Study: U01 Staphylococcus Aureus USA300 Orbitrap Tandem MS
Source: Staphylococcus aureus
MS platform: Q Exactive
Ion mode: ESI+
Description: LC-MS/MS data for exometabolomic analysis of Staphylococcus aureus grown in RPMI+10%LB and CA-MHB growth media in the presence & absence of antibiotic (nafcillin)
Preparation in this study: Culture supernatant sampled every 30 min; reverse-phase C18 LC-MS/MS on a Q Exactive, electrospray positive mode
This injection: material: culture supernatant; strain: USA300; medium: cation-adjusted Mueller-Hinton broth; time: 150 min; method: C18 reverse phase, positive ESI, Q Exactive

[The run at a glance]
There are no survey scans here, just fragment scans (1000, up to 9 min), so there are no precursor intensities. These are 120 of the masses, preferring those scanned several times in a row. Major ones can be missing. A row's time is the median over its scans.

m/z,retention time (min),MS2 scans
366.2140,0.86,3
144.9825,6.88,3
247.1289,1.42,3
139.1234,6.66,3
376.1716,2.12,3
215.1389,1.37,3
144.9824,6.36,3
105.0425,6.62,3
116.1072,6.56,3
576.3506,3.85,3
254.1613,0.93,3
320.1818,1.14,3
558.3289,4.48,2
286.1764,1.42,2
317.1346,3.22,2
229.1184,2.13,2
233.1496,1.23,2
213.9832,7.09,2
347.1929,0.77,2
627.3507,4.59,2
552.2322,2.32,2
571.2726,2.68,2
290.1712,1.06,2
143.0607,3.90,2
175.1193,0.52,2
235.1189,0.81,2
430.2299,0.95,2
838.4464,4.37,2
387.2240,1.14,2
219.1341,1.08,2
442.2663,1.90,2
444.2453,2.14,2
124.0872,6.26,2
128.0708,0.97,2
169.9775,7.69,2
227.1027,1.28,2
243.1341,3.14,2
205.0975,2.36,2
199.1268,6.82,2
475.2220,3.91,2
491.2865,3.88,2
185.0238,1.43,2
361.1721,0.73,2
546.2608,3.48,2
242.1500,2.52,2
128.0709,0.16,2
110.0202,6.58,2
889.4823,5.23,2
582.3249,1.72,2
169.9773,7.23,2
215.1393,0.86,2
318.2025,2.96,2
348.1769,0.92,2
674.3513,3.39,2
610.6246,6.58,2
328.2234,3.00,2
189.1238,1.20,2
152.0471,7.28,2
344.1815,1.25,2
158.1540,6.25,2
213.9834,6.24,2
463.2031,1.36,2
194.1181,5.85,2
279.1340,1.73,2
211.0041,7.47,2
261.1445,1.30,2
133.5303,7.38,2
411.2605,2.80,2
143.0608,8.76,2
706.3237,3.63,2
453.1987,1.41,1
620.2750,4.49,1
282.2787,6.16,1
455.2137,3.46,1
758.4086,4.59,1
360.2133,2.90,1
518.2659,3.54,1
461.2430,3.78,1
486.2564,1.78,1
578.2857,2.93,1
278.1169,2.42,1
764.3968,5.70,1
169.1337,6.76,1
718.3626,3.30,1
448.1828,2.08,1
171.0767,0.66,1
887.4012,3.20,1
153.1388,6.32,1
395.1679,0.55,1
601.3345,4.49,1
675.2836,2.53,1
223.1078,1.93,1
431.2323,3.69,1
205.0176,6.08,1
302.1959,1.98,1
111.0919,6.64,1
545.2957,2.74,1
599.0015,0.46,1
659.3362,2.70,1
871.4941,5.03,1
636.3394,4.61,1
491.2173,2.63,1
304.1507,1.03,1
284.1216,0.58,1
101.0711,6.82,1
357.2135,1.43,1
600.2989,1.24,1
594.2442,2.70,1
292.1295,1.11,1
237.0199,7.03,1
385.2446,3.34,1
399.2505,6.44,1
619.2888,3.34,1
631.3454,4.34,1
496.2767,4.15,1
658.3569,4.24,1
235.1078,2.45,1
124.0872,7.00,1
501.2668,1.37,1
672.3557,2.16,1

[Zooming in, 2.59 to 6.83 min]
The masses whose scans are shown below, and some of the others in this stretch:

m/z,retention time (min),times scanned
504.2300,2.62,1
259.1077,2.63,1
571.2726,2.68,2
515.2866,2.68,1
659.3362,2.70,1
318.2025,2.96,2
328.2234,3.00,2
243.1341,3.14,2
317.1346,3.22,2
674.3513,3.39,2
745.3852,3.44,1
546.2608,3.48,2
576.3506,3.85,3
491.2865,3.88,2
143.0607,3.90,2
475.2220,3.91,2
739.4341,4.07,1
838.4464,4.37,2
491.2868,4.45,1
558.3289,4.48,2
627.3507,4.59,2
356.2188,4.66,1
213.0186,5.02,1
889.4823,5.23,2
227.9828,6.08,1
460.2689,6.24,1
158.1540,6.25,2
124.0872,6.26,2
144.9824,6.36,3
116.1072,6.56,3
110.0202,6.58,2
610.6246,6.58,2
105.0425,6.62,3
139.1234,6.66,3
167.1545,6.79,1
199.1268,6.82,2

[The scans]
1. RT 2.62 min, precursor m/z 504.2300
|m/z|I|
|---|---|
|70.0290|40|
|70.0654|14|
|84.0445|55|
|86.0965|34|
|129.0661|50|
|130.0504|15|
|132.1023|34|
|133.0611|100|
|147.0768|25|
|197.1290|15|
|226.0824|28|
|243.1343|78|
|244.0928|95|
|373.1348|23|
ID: Peaks explained: 244.0928 C9H14N3O5+, 243.1343 C11H19N2O4+, 133.0611 C4H9N2O3+, 129.0661 C5H9N2O2+, 84.0445 C4H6NO+, 70.0290 C3H4NO+. C20H34N5O10+; most likely C20H33N5O10 as [M+H]+. No structure assigned.

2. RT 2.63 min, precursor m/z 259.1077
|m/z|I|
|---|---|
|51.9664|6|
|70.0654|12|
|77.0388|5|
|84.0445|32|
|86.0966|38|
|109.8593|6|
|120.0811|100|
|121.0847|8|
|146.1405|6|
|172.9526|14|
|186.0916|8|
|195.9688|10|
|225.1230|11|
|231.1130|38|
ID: Assigned ions: 231.1130 C13H15N2O2+, 120.0811 C8H10N+, 84.0445 C4H6NO+. Composition C14H15N2O3+; not identified further. Class: Carboxylic acids and derivatives.
Ranked candidates for C14H16N2O4 [M+H-H2O]+:
  3-(5-benzyl-3,6-dioxopiperazin-2-yl)propanoic acid, O=C(O)CCC1NC(=O)C(Cc2ccccc2)NC1=O (41%)
  something else (59%)

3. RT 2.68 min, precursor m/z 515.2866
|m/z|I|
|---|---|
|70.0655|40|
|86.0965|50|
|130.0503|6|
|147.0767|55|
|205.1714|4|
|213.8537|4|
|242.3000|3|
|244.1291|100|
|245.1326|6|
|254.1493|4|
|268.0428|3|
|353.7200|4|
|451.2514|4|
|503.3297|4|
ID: Fragment formulas: 244.1291 C10H18N3O4+, 147.0767 C5H11N2O3+, 86.0965 C5H12N+. C22H39N6O8+; most likely C22H38N6O8 as [M+H]+. No structure assigned. Class: Polypeptides.

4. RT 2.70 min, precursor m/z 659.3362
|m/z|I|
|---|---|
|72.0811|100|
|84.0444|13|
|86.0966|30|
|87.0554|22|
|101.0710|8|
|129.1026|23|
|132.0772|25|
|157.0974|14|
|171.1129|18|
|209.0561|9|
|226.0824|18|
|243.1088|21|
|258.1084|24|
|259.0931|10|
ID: Assigned ions: 86.0966 C5H12N+, 72.0811 C4H10N+. C27H47N8O11+; most likely C27H46N8O11 as [M+H]+. No structure assigned. Class: Polypeptides.

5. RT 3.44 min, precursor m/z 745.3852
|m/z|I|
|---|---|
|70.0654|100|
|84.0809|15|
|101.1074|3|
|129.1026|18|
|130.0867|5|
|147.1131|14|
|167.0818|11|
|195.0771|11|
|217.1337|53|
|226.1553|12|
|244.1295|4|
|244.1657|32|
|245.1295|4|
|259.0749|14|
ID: Small ions: 167.0818 C8H11N2O2+, 147.1131 C6H15N2O2+, 129.1026 C6H13N2O+, 84.0809 C5H10N+, 70.0654 C4H8N+.

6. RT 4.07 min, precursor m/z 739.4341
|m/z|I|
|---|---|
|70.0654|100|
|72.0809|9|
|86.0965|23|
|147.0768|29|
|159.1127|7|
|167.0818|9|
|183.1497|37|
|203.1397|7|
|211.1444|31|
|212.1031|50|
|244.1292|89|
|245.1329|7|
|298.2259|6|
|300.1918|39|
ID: Assigned product ions: 300.1918 C14H26N3O4+, 244.1292 C10H18N3O4+, 212.1031 C9H14N3O3+, 70.0654 C4H8N+. C34H59N8O10+; most likely C34H58N8O10 as [M+H]+. No structure assigned.

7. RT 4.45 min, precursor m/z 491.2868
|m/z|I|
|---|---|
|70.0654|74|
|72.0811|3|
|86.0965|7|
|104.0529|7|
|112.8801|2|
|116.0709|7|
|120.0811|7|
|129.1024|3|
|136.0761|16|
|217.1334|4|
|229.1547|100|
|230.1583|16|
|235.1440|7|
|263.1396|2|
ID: Fragments: 229.1547 C11H21N2O3+, 70.0654 C4H8N+. Ion formula probably C25H39N4O6+.

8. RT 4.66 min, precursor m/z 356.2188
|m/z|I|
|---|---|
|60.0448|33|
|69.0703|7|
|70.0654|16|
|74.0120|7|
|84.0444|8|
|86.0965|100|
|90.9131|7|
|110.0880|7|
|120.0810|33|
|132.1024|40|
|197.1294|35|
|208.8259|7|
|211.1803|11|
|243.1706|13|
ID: Assigned product ions: 197.1294 C10H17N2O2+, 132.1024 C6H14NO2+, 86.0965 C5H12N+. Ion formula probably C17H30N3O5+.

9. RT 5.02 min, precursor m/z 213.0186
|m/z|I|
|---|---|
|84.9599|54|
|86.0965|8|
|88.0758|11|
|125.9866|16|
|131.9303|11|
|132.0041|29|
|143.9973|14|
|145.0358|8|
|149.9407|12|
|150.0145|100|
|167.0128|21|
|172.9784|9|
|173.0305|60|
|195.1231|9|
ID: Precursor loses CH2O2 to 167.0128.

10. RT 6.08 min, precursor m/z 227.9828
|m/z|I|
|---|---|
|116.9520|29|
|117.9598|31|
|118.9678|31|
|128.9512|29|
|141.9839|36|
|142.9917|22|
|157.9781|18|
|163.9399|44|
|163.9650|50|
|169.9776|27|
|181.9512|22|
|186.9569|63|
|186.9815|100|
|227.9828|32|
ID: Likely inorganic or metal-containing ion.

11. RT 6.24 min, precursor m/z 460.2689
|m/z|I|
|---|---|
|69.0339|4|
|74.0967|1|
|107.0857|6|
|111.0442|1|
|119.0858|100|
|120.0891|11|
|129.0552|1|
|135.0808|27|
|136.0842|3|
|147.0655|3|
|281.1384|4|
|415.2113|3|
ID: Small ions: 135.0808 C9H11O+, 119.0858 C9H11+, 107.0857 C8H11+. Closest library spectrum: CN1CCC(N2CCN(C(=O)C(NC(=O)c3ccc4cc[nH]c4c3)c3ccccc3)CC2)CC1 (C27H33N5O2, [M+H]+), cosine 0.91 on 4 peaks; too weak to name it.

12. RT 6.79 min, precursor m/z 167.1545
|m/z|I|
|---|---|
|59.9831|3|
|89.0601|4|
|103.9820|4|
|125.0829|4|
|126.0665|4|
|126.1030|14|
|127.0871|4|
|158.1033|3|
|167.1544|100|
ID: Ion formula probably C10H19N2+.

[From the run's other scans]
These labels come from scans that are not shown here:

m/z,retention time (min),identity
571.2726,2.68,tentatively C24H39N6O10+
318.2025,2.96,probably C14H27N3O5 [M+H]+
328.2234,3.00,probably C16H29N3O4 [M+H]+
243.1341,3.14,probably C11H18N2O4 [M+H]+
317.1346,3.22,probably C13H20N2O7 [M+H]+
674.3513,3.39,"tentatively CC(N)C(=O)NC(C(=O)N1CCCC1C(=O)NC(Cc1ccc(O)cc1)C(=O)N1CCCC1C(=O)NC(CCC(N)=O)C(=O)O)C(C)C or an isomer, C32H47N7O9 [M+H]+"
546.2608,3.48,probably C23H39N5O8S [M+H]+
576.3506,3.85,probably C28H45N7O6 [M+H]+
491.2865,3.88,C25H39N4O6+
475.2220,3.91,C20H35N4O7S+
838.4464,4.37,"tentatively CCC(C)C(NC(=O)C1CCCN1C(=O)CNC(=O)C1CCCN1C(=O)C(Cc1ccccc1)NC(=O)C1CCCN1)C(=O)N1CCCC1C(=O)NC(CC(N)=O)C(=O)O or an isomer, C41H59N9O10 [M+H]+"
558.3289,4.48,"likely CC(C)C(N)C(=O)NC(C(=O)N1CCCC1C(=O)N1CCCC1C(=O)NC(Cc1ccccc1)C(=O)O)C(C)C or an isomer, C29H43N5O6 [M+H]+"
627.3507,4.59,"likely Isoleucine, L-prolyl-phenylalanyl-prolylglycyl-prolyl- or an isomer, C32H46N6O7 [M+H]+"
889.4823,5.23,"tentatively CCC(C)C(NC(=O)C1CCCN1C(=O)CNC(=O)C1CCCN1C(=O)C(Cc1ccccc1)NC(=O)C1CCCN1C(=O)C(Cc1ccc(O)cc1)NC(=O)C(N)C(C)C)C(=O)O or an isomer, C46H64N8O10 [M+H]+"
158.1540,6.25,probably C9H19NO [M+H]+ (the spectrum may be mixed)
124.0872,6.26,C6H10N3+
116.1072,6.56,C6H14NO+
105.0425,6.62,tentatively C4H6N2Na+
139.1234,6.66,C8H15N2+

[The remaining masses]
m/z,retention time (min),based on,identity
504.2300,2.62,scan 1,probably C20H33N5O10 [M+H]+
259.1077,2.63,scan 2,C14H15N2O3+
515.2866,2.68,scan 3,probably C22H38N6O8 [M+H]+
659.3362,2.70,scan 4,probably C27H46N8O11 [M+H]+
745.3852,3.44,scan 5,unassigned
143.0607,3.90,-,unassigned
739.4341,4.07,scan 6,probably C34H58N8O10 [M+H]+
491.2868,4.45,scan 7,tentatively C25H39N4O6+
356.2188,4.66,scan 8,tentatively C17H30N3O5+
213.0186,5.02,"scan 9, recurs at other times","unassigned (perhaps background, or a peak's tail)"
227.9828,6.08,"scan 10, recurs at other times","probably an inorganic or metal-containing ion (perhaps background, or a peak's tail)"
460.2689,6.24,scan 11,unassigned
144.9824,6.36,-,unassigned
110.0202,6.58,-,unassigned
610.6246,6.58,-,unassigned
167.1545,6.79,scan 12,tentatively C10H19N2+
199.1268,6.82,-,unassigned